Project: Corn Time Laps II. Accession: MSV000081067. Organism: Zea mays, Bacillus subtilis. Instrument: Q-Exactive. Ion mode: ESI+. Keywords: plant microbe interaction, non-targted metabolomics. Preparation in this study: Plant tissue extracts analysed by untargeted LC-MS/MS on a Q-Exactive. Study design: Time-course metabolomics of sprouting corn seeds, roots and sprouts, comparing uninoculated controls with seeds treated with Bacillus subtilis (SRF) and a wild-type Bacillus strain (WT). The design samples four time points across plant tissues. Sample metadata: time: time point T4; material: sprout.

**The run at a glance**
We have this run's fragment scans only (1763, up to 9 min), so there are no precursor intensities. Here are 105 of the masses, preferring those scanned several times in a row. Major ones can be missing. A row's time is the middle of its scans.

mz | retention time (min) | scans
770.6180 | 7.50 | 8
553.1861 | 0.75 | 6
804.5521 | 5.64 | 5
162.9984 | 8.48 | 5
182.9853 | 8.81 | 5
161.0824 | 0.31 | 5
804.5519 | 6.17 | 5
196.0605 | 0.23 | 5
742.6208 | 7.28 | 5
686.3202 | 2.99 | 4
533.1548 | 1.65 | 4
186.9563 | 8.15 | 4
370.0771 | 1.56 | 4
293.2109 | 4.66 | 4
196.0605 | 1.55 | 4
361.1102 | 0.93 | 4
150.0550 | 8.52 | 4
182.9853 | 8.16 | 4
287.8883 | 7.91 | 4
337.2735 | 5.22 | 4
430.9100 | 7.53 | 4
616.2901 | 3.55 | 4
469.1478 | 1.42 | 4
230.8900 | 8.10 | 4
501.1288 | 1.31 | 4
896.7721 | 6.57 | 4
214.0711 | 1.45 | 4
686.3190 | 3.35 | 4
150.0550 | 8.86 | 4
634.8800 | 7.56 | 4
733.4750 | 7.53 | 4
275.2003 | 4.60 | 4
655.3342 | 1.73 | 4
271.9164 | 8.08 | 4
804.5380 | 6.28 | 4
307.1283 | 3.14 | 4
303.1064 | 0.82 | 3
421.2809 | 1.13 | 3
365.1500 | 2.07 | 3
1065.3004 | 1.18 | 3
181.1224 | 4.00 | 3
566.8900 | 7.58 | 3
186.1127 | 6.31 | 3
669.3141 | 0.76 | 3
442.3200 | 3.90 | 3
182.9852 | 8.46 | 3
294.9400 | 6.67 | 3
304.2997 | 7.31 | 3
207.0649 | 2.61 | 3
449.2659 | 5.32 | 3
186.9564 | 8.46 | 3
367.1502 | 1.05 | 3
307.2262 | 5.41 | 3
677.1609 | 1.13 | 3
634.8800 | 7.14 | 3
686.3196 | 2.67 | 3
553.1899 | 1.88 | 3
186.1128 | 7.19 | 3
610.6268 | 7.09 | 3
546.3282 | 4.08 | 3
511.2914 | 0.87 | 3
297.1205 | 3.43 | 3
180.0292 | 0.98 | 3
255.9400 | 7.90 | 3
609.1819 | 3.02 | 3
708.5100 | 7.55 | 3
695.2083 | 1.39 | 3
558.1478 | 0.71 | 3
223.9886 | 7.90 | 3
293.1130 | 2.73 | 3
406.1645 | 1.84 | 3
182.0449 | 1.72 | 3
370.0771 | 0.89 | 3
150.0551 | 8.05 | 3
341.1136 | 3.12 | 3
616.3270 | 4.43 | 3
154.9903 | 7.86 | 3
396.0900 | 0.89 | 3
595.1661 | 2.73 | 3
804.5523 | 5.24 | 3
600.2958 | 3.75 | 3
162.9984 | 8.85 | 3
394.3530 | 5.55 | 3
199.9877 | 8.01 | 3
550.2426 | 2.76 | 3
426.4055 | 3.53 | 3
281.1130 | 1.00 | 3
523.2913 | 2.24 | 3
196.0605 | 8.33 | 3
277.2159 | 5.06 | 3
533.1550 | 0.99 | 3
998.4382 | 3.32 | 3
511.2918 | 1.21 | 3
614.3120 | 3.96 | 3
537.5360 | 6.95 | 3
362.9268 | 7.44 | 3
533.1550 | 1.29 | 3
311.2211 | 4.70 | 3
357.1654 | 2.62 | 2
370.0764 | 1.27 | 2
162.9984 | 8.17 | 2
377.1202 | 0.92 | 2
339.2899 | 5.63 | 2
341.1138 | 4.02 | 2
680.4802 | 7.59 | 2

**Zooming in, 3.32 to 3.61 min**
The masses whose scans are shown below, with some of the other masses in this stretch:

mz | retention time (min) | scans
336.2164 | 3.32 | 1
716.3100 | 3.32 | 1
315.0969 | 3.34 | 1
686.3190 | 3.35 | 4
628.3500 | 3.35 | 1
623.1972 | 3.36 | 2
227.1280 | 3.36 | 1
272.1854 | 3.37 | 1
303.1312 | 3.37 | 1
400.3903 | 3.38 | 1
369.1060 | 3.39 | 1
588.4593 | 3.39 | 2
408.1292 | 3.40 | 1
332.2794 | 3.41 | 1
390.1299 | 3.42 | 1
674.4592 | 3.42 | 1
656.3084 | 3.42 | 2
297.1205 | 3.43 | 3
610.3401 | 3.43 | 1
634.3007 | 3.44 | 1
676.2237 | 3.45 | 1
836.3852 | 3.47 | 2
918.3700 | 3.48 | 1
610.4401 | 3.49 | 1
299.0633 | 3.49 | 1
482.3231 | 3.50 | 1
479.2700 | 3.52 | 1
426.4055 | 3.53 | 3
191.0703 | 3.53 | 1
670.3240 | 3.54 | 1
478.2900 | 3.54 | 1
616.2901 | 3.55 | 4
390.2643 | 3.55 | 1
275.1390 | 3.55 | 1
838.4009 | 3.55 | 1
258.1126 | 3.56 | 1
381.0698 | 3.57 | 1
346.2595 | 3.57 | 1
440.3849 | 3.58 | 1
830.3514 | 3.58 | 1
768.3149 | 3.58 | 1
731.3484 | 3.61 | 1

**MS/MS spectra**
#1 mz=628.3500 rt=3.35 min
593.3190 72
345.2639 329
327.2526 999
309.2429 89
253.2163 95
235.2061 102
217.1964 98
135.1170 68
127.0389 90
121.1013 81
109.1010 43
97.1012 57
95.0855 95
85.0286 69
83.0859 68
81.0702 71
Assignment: Low-mass fragments fit 135.1170 C10H15+, 121.1013 C9H13+, 97.1012 C7H13+, 95.0855 C7H11+, 85.0286 C4H5O2+, 83.0859 C6H11+, 81.0702 C6H9+.

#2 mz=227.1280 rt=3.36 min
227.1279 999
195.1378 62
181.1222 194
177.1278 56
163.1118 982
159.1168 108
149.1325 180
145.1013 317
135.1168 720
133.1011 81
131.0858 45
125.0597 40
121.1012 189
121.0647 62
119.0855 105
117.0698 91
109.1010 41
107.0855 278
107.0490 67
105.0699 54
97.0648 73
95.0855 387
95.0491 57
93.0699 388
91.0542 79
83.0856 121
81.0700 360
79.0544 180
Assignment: The ion is C12H19O4+. (p = 1.00).
Fragment ions:
79.0544 = C6H7+
81.0700 = C6H9+
83.0856 = C6H11+
91.0542 = C7H7+
93.0699 = C7H9+
95.0491 = C6H7O+
95.0855 = C7H11+
97.0648 = C6H9O+
105.0699 = C8H9+
107.0490 = C7H7O+
107.0855 = C8H11+
109.1010 = C8H13+
117.0698 = C9H9+
119.0855 = C9H11+
121.0647 = C8H9O+
121.1012 = C9H13+
125.0597 = C7H9O2+
131.0858 = C10H11+
133.1011 = C10H13+ (C2H6O4 lost)
135.1168 = C10H15+ (C2H4O4 lost)
145.1013 = C11H13+
149.1325 = C11H17+ (CH2O4 lost)
163.1118 = C11H15O+ (CH2O2 + H2O lost)
181.1222 = C11H17O2+ (CH2O2 lost)
227.1279 = C12H19O4+ (precursor)

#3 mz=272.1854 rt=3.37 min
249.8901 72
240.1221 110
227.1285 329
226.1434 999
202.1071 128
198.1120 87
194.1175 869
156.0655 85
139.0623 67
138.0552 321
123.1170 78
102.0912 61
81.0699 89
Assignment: Ion formula probably C14H26NO4+. (p = 0.80).
Chance of each structure for C14H25NO4 [M+H]+:
CCOC(=O)C1C(C(=O)OCC)C(C)(C)C1N(C)C, p=0.13
something else, p=0.87
Fragment ions:
81.0699 = C6H9+
102.0912 = C5H12NO+
123.1170 = C9H15+
138.0552 = C7H8NO2+
156.0655 = C7H10NO3+
194.1175 = C11H16NO2+
198.1120 = C10H16NO3+ (C4H10O lost)
202.1071 = C9H16NO4+ (C5H10 lost)
226.1434 = C12H20NO3+ (C2H6O lost)
227.1285 = C12H19O4+ (C2H7N lost)

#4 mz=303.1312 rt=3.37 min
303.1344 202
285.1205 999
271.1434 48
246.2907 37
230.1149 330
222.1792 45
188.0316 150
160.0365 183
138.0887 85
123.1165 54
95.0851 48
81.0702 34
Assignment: Tentative formulas, best first: C14H20N2NaO4+, score 0.35. Losses from the precursor: H2O to 285.1205. Low-mass fragments fit 123.1165 C9H15+.

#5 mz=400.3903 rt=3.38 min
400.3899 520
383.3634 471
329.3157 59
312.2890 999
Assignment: Tentative formulas, best first: C23H50N3O2+, score 0.87. Top candidate: [M+H]+ of C23H49N3O2. Under C23H50N3O2+: assigned product ions: 383.3634 C23H47N2O2+, 329.3157 C19H41N2O2+, 312.2890 C19H38NO2+. Losses from the precursor: NH3 to 383.3634.

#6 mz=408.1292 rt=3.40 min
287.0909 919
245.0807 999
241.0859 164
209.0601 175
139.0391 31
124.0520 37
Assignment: Ion formula probably C19H22NO9+. (p = 0.86).
Fragment ions:
209.0601 = C14H9O2+
241.0859 = C15H13O3+
245.0807 = C14H13O4+
287.0909 = C16H15O5+

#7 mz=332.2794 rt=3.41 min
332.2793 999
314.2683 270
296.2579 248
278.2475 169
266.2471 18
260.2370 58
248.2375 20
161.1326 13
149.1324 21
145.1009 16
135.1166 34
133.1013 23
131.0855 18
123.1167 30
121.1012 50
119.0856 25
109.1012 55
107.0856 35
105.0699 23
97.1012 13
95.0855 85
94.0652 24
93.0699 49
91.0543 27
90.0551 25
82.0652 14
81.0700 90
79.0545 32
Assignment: Ion C18H38NO4+, likely [M+H]+ of C18H37NO4; structure open. (p = 0.86).
Fragment ions:
79.0545 = C6H7+
81.0700 = C6H9+
82.0652 = C5H8N+
90.0551 = C3H8NO2+
91.0543 = C7H7+
93.0699 = C7H9+
94.0652 = C6H8N+
95.0855 = C7H11+
97.1012 = C7H13+
105.0699 = C8H9+
107.0856 = C8H11+
109.1012 = C8H13+
119.0856 = C9H11+
121.1012 = C9H13+
123.1167 = C9H15+
131.0855 = C10H11+
133.1013 = C10H13+
135.1166 = C10H15+
145.1009 = C11H13+
149.1324 = C11H17+
161.1326 = C12H17+
248.2375 = C17H30N+
260.2370 = C18H30N+
266.2471 = C17H32NO+
278.2475 = C18H32NO+ (3 H2O lost)
296.2579 = C18H34NO2+ (2 H2O lost)
314.2683 = C18H36NO3+ (H2O lost)
332.2793 = C18H38NO4+ (precursor)

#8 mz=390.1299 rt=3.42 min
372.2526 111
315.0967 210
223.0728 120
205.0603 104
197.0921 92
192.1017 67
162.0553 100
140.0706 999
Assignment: Tentative formulas, best first: C18H20N3O7+, score 0.76. Top candidate: [M+H]+ of C18H19N3O7. Under C18H20N3O7+: fragment formulas: 315.0967 C16H15N2O5+, 205.0603 C10H9N2O3+, 197.0921 C9H13N2O3+, 192.1017 C11H14NO2+, 162.0553 C9H8NO2+, 140.0706 C7H10NO2+. Losses from the precursor: C2H5NO2 to 315.0967.

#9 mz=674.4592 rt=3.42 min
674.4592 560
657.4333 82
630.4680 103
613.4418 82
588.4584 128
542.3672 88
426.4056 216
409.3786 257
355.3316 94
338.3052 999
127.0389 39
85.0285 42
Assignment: Tentative formulas, best first: C34H64N3O10+, score 0.76; C37H65NNaO8+, score 0.23. Top candidate: [M+NH4]+ of C34H60N2O10. Under C34H64N3O10+: assigned ions: 657.4333 C34H61N2O10+, 630.4680 C33H64N3O8+, 613.4418 C33H61N2O8+, 588.4584 C31H62N3O7+, 426.4056 C25H52N3O2+, 409.3786 C25H49N2O2+, 355.3316 C21H43N2O2+, 338.3052 C21H40NO2+, 85.0285 C4H5O2+. Losses from the precursor: CO2 to 630.4680, C3H2O3 to 588.4584.

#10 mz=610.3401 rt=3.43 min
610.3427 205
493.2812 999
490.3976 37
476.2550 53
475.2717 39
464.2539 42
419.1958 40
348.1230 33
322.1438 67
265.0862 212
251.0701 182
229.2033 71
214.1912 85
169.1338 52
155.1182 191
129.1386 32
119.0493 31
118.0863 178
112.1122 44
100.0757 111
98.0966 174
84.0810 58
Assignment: Low-mass fragments fit 169.1338 C9H17N2O+, 155.1182 C8H15N2O+, 118.0863 C5H12NO2+, 100.0757 C5H10NO+, 98.0966 C6H12N+, 84.0810 C5H10N+.

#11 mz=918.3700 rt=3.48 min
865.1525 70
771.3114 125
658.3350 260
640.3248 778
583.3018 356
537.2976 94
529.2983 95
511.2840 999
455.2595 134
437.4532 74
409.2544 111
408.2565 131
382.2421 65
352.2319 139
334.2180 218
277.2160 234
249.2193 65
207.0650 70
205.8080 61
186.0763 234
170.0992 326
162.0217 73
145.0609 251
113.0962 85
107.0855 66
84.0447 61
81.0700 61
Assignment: Low-mass fragments fit 145.0609 C5H9N2O3+, 113.0962 C7H13O+, 107.0855 C8H11+, 84.0447 C4H6NO+, 81.0700 C6H9+.

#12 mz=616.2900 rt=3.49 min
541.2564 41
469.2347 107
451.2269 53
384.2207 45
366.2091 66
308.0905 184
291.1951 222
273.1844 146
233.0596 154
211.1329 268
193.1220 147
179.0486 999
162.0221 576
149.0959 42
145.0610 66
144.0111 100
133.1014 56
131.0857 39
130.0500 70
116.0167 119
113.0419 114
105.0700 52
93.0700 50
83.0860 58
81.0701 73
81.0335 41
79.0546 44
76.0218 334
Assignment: Ion C28H46N3O10S+, likely [M+H]+ of C28H45N3O10S; structure open. (p = 0.94). Class: Carboxylic acids and derivatives.
Fragment ions:
76.0218 = C2H6NS+
79.0546 = C6H7+
81.0335 = C5H5O+
81.0701 = C6H9+
83.0860 = C6H11+
93.0700 = C7H9+
105.0700 = C8H9+
113.0419 = C6H9S+
116.0167 = C4H6NOS+
130.0500 = C5H8NO3+
133.1014 = C10H13+
144.0111 = C5H6NO2S+
145.0610 = C5H9N2O3+
149.0959 = C10H13O+
162.0221 = C5H8NO3S+
193.1220 = C12H17O2+
211.1329 = C12H19O3+
273.1844 = C18H25O2+
291.1951 = C18H27O3+
366.2091 = C20H32NO3S+
384.2207 = C20H34NO4S+
541.2564 = C26H41N2O8S+ (C2H5NO2 lost)

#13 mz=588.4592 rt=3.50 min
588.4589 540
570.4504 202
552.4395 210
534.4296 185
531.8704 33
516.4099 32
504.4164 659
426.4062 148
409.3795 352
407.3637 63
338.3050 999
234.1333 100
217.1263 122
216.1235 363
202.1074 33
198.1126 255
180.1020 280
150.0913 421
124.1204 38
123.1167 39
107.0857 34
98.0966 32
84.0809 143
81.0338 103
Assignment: Tentative formulas, best first: C31H62N3O7+, score 0.33. Losses from the precursor: H2O to 570.4504, 2 H2O to 552.4395, 3 H2O to 534.4296, C6H10O5 to 426.4062. Low-mass fragments fit 84.0809 C5H10N+, 81.0338 C5H5O+.

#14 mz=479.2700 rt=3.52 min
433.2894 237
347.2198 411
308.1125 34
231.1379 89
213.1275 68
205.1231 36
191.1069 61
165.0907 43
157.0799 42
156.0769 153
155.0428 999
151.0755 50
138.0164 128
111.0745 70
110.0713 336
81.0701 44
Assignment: Low-mass fragments fit 156.0769 C6H10N3O2+, 110.0713 C5H8N3+. Commonly read as 110.0713 (histidine immonium), though other structures fit.

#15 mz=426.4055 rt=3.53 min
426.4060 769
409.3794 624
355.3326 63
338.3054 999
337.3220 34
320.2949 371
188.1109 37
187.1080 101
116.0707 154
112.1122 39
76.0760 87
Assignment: Ion C25H52N3O2+, likely [M+H]+ of C25H51N3O2; structure open. (p = 0.87).
Chance of each structure for C25H51N3O2 [M+H]+:
CCCCCCCCCC(=O)CCCCCCCC(=O)NCCCNCCCCN (in silico), p=0.09
CCCCCCCCCCC(=O)CCCCCCC(=O)NCCCNCCCCN (in silico), p=0.04
something else, p=0.87
Fragment ions:
76.0760 = C3H10NO+
116.0707 = C5H10NO2+
338.3054 = C21H40NO2+ (C4H12N2 lost)
355.3326 = C21H43N2O2+ (C4H9N lost)
409.3794 = C25H49N2O2+ (NH3 lost)
426.4060 = C25H52N3O2+ (precursor)

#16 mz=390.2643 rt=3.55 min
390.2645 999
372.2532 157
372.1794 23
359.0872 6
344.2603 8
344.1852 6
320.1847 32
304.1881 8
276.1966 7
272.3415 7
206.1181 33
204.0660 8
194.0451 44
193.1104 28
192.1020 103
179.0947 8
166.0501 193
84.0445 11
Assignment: The ion is C23H36NO4+. (p = 0.95).
Fragment ions:
84.0445 = C4H6NO+
166.0501 = C8H8NO3+
192.1020 = C11H14NO2+
193.1104 = C11H15NO2+•
194.0451 = C9H8NO4+
206.1181 = C12H16NO2+
320.1847 = C18H26NO4+ (C5H10 lost)
372.2532 = C23H34NO3+ (H2O lost)
390.2645 = C23H36NO4+ (precursor)

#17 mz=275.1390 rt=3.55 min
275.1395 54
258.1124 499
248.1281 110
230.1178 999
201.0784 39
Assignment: Ion formula probably C15H19N2O3+. Another ion of the same compound would help confirm this. (p = 0.85).
Fragment ions:
230.1178 = C14H16NO2+ (CH3NO lost)
248.1281 = C14H18NO3+ (HCN lost)
258.1124 = C15H16NO3+ (NH3 lost)
275.1395 = C15H19N2O3+ (precursor)

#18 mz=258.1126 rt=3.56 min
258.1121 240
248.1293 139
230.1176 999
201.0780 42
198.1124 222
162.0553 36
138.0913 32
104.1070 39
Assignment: Ion formula probably C15H16NO3+. (p = 0.88).
Fragment ions:
230.1176 = C14H16NO2+ (CO lost)
258.1121 = C15H16NO3+ (precursor)

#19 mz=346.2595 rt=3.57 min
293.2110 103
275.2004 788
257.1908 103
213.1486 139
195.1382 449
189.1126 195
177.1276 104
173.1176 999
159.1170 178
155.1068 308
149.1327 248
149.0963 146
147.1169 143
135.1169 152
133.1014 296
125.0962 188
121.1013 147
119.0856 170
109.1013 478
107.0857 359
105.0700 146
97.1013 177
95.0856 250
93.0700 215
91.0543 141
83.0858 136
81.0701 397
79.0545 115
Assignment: Ion C18H36NO5+, likely [M+NH4]+ of C18H32O5; structure open. (p = 0.99). Class: Fatty Acyls.
Fragment ions:
79.0545 = C6H7+
81.0701 = C6H9+
83.0858 = C6H11+
91.0543 = C7H7+
93.0700 = C7H9+
95.0856 = C7H11+
97.1013 = C7H13+
105.0700 = C8H9+
107.0857 = C8H11+
109.1013 = C8H13+
119.0856 = C9H11+
121.1013 = C9H13+
125.0962 = C8H13O+
133.1014 = C10H13+
135.1169 = C10H15+
147.1169 = C11H15+
149.0963 = C10H13O+
149.1327 = C11H17+
155.1068 = C9H15O2+
159.1170 = C12H15+
173.1176 = C9H17O3+
177.1276 = C12H17O+
189.1126 = C9H17O4+
213.1486 = C12H21O3+
257.1908 = C18H25O+
275.2004 = C18H27O2+
293.2110 = C18H29O3+ (2 H2O + NH3 lost)

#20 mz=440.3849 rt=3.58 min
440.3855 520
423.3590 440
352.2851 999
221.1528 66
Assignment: Ion C25H50N3O3+, likely [M+H]+ of C25H49N3O3; structure open. (p = 0.82).
Fragment ions:
221.1528 = C14H21O2+
352.2851 = C21H38NO3+ (C4H12N2 lost)
423.3590 = C25H47N2O3+ (NH3 lost)
440.3855 = C25H50N3O3+ (precursor)

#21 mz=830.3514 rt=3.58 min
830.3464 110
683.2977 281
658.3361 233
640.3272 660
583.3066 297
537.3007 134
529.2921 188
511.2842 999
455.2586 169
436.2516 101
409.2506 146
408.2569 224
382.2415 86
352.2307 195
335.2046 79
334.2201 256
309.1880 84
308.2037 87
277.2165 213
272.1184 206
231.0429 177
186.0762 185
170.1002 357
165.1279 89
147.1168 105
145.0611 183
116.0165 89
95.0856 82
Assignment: Low-mass fragments fit 165.1279 C11H17O+, 147.1168 C11H15+, 145.0611 C5H9N2O3+, 95.0856 C7H11+.

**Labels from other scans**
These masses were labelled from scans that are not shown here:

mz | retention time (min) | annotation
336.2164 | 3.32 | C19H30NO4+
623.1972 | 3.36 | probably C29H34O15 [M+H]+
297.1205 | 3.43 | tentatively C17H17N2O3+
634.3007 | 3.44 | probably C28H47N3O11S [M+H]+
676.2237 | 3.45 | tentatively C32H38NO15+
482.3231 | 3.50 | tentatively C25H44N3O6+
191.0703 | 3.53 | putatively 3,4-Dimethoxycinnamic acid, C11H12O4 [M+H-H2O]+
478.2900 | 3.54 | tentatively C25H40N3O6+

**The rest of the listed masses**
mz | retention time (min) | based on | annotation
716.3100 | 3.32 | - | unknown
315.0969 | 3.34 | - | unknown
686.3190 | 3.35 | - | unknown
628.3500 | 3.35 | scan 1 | unknown
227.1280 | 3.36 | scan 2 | C12H19O4+
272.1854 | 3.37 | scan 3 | tentatively C14H26NO4+
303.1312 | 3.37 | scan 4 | unknown
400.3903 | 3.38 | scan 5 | unknown
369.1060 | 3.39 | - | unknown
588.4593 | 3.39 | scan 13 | unknown
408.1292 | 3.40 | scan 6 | tentatively C19H22NO9+
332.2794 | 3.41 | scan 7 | probably C18H37NO4 [M+H]+
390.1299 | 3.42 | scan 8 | unknown
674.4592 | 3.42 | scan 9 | unknown
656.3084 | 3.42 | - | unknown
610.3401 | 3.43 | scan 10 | unknown
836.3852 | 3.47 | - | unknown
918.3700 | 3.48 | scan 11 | unknown
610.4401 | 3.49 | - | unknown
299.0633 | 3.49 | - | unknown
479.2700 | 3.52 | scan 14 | unknown
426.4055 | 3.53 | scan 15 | probably C25H51N3O2 [M+H]+
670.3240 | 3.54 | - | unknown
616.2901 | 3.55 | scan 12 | probably C28H45N3O10S [M+H]+
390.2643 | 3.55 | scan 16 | C23H36NO4+
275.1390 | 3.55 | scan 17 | tentatively C15H19N2O3+
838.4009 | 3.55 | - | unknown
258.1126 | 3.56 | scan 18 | tentatively C15H16NO3+
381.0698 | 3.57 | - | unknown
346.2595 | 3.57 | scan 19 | probably C18H32O5 [M+NH4]+
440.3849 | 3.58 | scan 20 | probably C25H49N3O3 [M+H]+
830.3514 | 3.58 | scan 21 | unknown
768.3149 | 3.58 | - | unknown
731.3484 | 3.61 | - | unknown